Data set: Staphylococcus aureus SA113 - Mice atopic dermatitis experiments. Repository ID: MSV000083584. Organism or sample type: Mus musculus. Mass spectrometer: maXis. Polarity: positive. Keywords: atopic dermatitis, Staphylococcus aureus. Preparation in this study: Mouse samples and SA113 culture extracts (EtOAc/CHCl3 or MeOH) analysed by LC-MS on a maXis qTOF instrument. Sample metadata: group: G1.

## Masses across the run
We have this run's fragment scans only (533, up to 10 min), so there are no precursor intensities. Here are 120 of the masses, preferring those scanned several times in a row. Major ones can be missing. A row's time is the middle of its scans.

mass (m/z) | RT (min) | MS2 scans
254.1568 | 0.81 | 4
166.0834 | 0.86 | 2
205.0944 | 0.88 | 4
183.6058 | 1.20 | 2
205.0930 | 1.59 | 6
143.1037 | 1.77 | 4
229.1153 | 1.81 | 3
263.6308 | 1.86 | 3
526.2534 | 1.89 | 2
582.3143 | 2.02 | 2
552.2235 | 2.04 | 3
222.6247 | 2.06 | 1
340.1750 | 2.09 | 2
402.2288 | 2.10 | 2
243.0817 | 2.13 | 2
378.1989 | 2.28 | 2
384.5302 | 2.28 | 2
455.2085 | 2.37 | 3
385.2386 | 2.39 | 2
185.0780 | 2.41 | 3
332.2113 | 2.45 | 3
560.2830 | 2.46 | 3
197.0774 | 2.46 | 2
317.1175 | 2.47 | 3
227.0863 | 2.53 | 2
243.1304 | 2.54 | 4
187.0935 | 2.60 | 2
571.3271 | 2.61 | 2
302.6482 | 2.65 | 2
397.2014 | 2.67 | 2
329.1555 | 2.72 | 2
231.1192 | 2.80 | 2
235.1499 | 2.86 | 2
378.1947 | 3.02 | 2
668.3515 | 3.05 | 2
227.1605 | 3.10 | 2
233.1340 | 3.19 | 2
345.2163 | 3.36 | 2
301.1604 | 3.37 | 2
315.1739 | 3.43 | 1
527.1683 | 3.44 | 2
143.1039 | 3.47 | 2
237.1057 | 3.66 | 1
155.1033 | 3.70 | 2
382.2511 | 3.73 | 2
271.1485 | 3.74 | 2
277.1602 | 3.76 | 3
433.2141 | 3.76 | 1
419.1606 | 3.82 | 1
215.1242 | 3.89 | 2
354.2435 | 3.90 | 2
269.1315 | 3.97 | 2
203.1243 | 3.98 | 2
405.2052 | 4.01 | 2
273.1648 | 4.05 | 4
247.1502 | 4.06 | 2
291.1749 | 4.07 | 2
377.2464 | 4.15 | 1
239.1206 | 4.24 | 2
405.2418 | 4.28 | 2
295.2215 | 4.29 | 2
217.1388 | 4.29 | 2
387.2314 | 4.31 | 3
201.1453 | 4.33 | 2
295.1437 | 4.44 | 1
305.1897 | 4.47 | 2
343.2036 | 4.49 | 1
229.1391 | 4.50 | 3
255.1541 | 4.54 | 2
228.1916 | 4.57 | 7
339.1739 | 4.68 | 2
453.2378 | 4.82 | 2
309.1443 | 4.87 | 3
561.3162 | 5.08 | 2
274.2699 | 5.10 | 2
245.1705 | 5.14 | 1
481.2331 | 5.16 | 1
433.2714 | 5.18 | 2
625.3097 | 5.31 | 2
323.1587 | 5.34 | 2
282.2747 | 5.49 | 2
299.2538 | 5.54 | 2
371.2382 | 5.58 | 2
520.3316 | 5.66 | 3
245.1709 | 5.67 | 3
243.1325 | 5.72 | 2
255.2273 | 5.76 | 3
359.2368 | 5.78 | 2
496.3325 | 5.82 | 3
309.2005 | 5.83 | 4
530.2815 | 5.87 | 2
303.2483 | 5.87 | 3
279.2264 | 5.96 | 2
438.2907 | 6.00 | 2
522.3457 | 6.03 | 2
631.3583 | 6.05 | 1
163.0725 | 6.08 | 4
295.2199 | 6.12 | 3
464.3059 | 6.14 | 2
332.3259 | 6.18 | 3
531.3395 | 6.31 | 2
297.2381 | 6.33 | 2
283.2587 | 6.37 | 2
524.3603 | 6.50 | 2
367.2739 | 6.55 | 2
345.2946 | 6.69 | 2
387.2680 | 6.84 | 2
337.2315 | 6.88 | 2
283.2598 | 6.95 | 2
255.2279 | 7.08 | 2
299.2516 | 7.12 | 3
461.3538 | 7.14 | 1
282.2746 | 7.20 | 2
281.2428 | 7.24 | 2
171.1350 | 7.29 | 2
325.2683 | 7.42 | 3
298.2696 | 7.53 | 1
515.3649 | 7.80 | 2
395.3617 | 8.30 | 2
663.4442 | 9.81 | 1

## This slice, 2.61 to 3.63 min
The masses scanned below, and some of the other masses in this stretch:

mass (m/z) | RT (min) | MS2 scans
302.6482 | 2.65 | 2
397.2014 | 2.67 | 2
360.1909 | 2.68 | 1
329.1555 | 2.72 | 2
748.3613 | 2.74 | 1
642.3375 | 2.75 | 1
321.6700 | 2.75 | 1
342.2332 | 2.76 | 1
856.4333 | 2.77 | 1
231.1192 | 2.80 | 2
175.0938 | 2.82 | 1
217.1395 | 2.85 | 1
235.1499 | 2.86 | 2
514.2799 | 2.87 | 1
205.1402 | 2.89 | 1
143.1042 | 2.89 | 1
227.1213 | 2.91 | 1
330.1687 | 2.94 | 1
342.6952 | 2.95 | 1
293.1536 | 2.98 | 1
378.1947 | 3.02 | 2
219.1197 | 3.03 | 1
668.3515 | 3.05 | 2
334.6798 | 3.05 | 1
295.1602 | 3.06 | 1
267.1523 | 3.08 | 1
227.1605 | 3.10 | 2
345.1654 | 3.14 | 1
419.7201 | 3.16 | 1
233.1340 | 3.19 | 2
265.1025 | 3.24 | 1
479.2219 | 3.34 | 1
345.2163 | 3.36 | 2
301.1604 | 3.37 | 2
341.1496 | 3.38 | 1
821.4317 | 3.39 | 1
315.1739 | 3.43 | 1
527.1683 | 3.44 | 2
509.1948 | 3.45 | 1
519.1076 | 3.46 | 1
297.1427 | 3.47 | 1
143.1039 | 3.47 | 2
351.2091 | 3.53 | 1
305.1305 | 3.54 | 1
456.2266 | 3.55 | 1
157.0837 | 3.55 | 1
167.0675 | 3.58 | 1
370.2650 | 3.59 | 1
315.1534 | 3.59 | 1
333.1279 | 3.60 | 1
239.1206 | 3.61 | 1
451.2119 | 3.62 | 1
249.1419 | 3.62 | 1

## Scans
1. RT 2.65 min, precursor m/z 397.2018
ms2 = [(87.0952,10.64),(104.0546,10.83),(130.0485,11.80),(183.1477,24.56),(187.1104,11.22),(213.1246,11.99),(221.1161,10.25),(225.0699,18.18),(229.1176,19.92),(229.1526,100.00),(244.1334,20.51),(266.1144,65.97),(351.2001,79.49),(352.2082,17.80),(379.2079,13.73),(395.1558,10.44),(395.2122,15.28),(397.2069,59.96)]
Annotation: Tentative composition C18H29N4O6+. A better scan would help confirm this.
Chance of each structure for C18H28N4O6 [M+H]+:
  CCC(C)C(NC(=O)C1CCCN1C(=O)CNC(=O)C1CCC(=O)N1)C(=O)O (in silico), p=0.13
  CC(C)CC(NC(=O)C1CCCN1C(=O)CNC(=O)C1CCC(=O)N1)C(=O)O (in silico), p=0.03
  not listed, p=0.84
Peak formulas, by exact mass:
  213.1246 C10H17N2O3+
  229.1176 C10H17N2O4+
  244.1334 C15H18NO2+
  266.1144 C12H16N3O4+
  351.2001 C17H27N4O4+ (CH2O2 lost)
  397.2069 precursor

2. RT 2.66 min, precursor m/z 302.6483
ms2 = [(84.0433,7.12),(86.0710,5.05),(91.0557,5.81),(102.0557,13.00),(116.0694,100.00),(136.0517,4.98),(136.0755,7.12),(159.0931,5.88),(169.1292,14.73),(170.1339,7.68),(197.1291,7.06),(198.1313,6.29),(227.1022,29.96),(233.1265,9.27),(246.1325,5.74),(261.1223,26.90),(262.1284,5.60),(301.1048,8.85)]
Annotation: Small ions: 102.0557 C4H8NO2+. No confident formula. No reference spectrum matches.

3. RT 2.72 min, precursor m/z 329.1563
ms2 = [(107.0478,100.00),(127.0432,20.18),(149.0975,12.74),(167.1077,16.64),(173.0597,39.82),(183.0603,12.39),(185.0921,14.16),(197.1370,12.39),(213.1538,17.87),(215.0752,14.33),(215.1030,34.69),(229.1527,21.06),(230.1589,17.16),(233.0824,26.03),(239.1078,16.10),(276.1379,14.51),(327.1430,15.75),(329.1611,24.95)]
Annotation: Precursor loses C6H10O5 to 167.1077, C6H12O6 to 149.0975. No confident formula. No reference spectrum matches.

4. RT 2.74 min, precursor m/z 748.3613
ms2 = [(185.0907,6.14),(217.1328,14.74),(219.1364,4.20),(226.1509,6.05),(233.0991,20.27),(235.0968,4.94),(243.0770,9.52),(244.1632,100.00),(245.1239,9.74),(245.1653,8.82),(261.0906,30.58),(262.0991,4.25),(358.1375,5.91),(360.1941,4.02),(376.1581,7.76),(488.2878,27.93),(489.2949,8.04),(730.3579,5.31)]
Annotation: [M+H]+ of C35H53N7O9S; probably CSCCC(NC(=O)C(N)CCC(=O)O)C(=O)N1CCCC1C(=O)NC(Cc1ccccc1)C(=O)N1CCCC1C(=O)NC(CCCCN)C(=O)O or a near isomer.
Peak formulas, by exact mass:
  217.1328 C13H17N2O+
  226.1509 C6H20N5O4+
  245.1239 C9H17N4O4+
  730.3579 C35H52N7O8S+ (H2O lost)

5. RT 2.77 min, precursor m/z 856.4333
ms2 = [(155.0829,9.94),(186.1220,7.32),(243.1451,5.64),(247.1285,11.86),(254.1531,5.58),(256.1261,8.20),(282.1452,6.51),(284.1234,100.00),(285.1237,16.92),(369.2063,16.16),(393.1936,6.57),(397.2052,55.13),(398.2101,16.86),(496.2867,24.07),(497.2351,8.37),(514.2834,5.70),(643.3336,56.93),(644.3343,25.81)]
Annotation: Ion C37H62N9O14+, likely [M+H]+ of C37H61N9O14; structure open. Likely class: Carboxylic acids and derivatives.
Chance of each structure for C37H61N9O14 [M+H]+:
  CCC(C)C(NC(=O)C(CCC(=O)O)NC(=O)CNC(=O)C1CCCN1C(=O)C(NC(=O)C(N)CC(N)=O)C(C)C)C(=O)NC(C(=O)NC(CCC(=O)O)C(=O)O)C(C)C (in silico), p=0.07
  CC(C)CC(NC(=O)C(CCC(=O)O)NC(=O)CNC(=O)C1CCCN1C(=O)C(NC(=O)C(N)CC(N)=O)C(C)C)C(=O)NC(C(=O)NC(CCC(=O)O)C(=O)O)C(C)C (in silico), p=0.04
  not listed, p=0.89
Peak formulas, by exact mass:
  155.0829 C7H11N2O2+
  243.1451 C10H19N4O3+

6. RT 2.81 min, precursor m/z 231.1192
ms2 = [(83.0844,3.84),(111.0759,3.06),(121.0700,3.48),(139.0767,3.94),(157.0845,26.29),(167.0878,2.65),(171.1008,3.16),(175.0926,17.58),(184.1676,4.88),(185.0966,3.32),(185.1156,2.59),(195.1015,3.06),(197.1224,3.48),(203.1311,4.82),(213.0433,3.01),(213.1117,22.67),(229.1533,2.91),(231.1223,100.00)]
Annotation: Tentative composition C11H19O5+. This spectrum alone may not be enough to confirm it.

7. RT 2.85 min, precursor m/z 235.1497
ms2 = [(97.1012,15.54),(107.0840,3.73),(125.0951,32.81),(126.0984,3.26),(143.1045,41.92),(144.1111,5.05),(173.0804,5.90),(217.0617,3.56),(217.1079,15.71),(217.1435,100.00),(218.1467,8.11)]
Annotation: Small ions: 97.1012 C7H13+. No confident formula. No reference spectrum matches.

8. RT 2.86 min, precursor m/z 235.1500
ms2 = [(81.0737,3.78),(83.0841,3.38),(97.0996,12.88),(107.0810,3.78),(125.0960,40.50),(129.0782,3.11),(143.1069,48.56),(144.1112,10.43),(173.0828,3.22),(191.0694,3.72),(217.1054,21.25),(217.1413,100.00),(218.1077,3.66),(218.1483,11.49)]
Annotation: Tentative composition C11H23O5+. A better scan would help confirm this.

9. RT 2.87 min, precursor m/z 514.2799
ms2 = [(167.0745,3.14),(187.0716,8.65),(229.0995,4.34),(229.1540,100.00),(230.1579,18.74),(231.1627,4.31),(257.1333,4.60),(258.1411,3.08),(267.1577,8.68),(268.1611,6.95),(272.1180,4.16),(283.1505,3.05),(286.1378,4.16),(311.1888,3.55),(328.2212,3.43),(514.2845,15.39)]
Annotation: Tentative composition C23H40N5O8+. Another ion of the same compound would help confirm this.
Peak formulas, by exact mass:
  187.0716 C7H11N2O4+
  229.1540 C11H21N2O3+
  268.1611 C8H22N5O5+
  514.2845 precursor

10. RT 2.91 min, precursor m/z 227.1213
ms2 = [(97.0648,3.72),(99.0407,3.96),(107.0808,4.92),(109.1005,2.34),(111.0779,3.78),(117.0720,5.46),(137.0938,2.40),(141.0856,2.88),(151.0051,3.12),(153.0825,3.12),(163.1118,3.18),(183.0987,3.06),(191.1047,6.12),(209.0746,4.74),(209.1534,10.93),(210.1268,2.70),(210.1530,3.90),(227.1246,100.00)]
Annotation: The ion is C10H20NaO4+. Another ion of the same compound would help confirm this.

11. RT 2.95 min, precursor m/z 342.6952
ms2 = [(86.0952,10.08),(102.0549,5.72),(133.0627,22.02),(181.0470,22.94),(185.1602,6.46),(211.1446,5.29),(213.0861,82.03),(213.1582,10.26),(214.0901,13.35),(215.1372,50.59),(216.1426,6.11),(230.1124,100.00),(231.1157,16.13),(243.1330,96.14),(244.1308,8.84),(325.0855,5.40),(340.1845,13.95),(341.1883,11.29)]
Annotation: Small ions: 102.0549 C4H8NO2+, 86.0952 C5H12N+. No confident formula. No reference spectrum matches.

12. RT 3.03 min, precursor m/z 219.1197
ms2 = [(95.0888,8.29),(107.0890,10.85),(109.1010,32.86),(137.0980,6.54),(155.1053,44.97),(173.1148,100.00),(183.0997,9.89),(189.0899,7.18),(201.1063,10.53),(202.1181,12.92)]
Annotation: The ion is C10H19O5+. A better scan would help confirm this.

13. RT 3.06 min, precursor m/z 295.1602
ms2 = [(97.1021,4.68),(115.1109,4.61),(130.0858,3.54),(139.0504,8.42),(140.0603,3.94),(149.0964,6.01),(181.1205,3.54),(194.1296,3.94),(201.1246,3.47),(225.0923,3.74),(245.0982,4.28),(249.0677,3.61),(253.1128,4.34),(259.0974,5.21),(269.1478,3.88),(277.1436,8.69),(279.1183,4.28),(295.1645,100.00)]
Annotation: Small ions: 97.1021 C7H13+. No confident formula. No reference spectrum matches.

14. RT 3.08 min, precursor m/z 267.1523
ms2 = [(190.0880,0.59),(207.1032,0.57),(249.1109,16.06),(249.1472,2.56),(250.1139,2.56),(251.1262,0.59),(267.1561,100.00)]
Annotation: The ion is C13H24NaO4+.

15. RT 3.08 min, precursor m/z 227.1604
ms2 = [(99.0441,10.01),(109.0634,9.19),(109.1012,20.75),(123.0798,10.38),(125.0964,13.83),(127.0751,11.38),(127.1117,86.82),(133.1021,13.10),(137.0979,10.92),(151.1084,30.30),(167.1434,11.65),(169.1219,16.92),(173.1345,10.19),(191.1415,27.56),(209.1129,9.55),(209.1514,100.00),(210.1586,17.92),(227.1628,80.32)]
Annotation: Ion C13H23O3+, likely [M+H]+ of C13H22O3; structure open.
Peak formulas, by exact mass:
  99.0441 C5H7O2+
  109.0634 C7H9O+
  109.1012 C8H13+
  123.0798 C8H11O+
  125.0964 C8H13O+
  127.0751 C7H11O2+
  127.1117 C8H15O+
  133.1021 C10H13+
  137.0979 C9H13O+ (C4H10O2 lost)
  167.1434 C11H19O+ (C2H4O2 lost)
  169.1219 C10H17O2+ (C3H6O lost)
  173.1345 C13H17+ (3 H2O lost)
  227.1628 precursor

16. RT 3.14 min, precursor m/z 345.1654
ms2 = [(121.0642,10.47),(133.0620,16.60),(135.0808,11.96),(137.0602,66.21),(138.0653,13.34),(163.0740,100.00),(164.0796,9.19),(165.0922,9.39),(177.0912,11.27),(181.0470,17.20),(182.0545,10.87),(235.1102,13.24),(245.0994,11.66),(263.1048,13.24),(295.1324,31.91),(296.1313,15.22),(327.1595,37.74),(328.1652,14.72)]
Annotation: Tentatively Secoisolariciresinol, COc1cc(CC(CO)C(CO)Cc2ccc(O)c(OC)c2)ccc1O (C20H26O6, [M+H-H2O]+). Likely class: Dibenzylbutane lignans.
Chance of each structure:
  Secoisolariciresinol, COc1cc(CC(CO)C(CO)Cc2ccc(O)c(OC)c2)ccc1O as [M+H-H2O]+, p=0.56
  3,4-Divanillyltetrahydrofuran, COc1cc(CC2COCC2Cc2ccc(O)c(OC)c2)ccc1O as [M+H]+, p=0.20
  not listed, p=0.24
Peak formulas, by exact mass:
  121.0642 C8H9O+
  135.0808 C9H11O+
  137.0602 C8H9O2+
  165.0922 C10H13O2+
  177.0912 C11H13O2+
  235.1102 C17H15O+
  263.1048 C18H15O2+
  295.1324 C19H19O3+
  327.1595 C20H23O4+ (H2O lost)

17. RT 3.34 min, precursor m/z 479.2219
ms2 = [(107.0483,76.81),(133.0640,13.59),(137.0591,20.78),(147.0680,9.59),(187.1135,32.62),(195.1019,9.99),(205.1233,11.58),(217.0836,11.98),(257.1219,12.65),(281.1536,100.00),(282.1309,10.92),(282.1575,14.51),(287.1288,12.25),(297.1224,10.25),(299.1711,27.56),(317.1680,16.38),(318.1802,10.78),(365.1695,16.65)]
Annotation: Tentative composition C25H35O9+.
Chance of each structure for C25H34O9 [M+H]+:
  OCC1OC(OC(CCc2ccc(O)cc2)CC(O)CCc2ccc(O)cc2)C(O)C(O)C1O, p=0.39
  OCC1OC(OC(CCc2ccc(O)cc2)C(O)CCCc2ccc(O)cc2)C(O)C(O)C1O, p=0.07
  OCC1OC(OC(CCCCc2ccc(O)c(O)c2)CCc2ccc(O)cc2)C(O)C(O)C1O, p=0.04
  not listed, p=0.50
Peak formulas, by exact mass:
  107.0483 C7H7O+
  133.0640 C9H9O+
  137.0591 C8H9O2+
  187.1135 C13H15O+
  195.1019 C11H15O3+
  205.1233 C13H17O2+
  257.1219 C9H21O8+
  281.1536 C19H21O2+
  287.1288 C17H19O4+
  299.1711 C12H27O8+

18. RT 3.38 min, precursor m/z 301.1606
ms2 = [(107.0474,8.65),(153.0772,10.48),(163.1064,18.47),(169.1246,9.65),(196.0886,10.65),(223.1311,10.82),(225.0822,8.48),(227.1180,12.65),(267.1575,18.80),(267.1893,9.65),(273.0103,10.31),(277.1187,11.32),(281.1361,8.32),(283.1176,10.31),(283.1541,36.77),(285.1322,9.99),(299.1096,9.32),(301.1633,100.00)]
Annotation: Precursor loses H2O to 283.1541. Small ions: 163.1064 C6H15N2O3+. No confident formula. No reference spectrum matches.

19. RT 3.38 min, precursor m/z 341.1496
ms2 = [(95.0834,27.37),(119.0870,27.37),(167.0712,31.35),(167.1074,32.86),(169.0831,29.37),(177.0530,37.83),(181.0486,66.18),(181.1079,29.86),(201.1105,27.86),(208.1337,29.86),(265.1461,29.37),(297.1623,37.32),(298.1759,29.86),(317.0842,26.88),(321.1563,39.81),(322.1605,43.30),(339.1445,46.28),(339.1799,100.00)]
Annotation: Precursor loses CO2 to 297.1623. No confident formula. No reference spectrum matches.

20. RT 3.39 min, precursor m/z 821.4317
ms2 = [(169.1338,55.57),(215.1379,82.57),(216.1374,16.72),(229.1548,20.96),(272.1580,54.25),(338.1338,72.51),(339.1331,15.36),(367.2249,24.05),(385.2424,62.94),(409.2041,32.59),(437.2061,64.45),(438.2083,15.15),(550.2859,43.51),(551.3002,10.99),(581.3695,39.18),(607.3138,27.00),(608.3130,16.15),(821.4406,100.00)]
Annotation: Ion C38H61N8O12+, likely [M+H]+ of C38H60N8O12; structure open.
Chance of each structure for C38H60N8O12 [M+H]+:
  CC(C)CC(NC(=O)C(NC(=O)C1CCCN1C(=O)C(CCC(=O)O)NC(=O)C1CCC(=O)N1)C(C)C)C(=O)NCC(=O)N1CCCC1C(=O)NC(C(=O)O)C(C)C (in silico), p=0.20
  not listed, p=0.80
Peak formulas, by exact mass:
  169.1338 C9H17N2O+
  272.1580 C7H22N5O6+
  821.4406 precursor

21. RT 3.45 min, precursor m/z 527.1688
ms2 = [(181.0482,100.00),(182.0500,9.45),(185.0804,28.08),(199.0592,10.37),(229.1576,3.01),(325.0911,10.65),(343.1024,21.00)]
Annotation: [M+H]+ of C24H30O13; a weak lead is COc1cc(C(=O)OCC2OC(Oc3cc(OC)c(OC)c(OC)c3)C(O)C(O)C2O)cc(OC)c1O or something close to it.
Chance of each structure for C24H30O13 [M+H]+:
  COc1cc(C(=O)OCC2OC(Oc3cc(OC)c(OC)c(OC)c3)C(O)C(O)C2O)cc(OC)c1O, p=0.12
  COc1cc(OC)c(OC2OC(COC(=O)c3cc(OC)c(O)c(OC)c3)C(O)C(O)C2O)c(OC)c1 (in silico), p=0.04
  not listed, p=0.84
Peak formulas, by exact mass:
  181.0482 C9H9O4+
  185.0804 C9H13O4+
  199.0592 C9H11O5+
  325.0911 C15H17O8+
  343.1024 C15H19O9+

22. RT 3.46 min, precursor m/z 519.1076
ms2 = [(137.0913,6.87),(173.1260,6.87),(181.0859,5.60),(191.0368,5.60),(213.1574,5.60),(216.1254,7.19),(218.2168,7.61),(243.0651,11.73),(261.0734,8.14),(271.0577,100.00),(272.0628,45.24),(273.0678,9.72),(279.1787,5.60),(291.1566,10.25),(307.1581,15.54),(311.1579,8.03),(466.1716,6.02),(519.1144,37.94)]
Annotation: Tentative composition C24H23O13+.

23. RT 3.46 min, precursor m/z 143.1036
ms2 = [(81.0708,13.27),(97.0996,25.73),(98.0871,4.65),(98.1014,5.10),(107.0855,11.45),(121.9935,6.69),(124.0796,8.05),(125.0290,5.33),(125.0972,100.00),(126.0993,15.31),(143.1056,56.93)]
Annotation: Precursor loses CH2O2 to 97.0996. No confident formula. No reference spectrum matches.

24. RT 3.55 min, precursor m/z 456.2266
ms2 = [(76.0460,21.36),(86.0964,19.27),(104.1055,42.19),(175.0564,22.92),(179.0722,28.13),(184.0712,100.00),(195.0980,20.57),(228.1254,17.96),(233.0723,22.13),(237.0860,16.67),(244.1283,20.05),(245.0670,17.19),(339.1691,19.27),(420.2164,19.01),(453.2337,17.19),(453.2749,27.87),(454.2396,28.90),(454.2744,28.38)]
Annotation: Small ions: 86.0964 C5H12N+. No confident formula. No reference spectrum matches.

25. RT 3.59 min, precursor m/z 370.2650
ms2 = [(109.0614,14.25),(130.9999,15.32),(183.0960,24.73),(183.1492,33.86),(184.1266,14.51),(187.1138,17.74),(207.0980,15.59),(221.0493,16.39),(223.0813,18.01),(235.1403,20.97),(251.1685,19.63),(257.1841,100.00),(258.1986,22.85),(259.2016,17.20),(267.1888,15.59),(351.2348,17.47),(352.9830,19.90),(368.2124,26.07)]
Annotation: No confident formula. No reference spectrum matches.

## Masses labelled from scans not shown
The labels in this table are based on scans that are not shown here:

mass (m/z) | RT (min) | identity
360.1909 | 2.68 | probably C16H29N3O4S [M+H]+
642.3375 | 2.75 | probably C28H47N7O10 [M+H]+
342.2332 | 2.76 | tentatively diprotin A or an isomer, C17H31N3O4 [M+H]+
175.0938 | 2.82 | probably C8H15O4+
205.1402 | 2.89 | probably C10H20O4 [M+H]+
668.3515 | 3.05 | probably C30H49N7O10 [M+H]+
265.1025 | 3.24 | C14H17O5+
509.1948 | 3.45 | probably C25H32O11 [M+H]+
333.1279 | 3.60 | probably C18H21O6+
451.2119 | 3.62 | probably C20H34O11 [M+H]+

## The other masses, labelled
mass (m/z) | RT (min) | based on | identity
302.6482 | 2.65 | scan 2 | unknown
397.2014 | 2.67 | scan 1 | tentatively C18H29N4O6+
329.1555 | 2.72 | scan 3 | unknown
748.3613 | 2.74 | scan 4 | likely CSCCC(NC(=O)C(N)CCC(=O)O)C(=O)N1CCCC1C(=O)NC(Cc1ccccc1)C(=O)N1CCCC1C(=O)NC(CCCCN)C(=O)O or an isomer, C35H53N7O9S [M+H]+
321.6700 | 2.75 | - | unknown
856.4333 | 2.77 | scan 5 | probably C37H61N9O14 [M+H]+
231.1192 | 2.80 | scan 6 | tentatively C11H19O5+
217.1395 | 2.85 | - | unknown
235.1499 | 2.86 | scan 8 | tentatively C11H23O5+
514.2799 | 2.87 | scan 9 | tentatively C23H40N5O8+
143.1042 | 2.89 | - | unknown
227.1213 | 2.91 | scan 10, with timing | probably [M+Na]+ of the molecule that gives 205.1402 (C10H20O4)
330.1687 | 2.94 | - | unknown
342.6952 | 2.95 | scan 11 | unknown
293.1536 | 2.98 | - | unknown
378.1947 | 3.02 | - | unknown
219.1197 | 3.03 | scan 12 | probably C10H19O5+
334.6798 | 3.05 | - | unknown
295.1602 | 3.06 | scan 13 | unknown
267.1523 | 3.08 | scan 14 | probably C13H24NaO4+
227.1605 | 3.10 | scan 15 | probably C13H22O3 [M+H]+
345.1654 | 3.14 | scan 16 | tentatively Secoisolariciresinol, C20H26O6 [M+H-H2O]+
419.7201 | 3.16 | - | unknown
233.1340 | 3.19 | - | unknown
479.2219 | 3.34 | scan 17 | tentatively C25H35O9+
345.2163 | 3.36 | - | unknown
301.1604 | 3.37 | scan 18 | unknown
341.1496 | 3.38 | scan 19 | unknown
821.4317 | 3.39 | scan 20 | probably C38H60N8O12 [M+H]+
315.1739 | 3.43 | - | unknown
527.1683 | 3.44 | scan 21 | tentatively COc1cc(C(=O)OCC2OC(Oc3cc(OC)c(OC)c(OC)c3)C(O)C(O)C2O)cc(OC)c1O or an isomer, C24H30O13 [M+H]+
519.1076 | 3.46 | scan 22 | tentatively C24H23O13+
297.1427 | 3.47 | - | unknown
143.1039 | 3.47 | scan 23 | unknown
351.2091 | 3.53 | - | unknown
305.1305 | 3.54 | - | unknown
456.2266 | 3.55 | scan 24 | unknown
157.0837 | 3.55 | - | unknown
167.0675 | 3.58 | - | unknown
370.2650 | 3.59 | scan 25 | unknown
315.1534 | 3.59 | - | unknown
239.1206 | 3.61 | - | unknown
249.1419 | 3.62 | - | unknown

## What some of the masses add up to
- At 2.89 min, 2 masses probably come from one molecule, C10H20O4: 205.1402 [M+H]+ and 227.1213 [M+Na]+.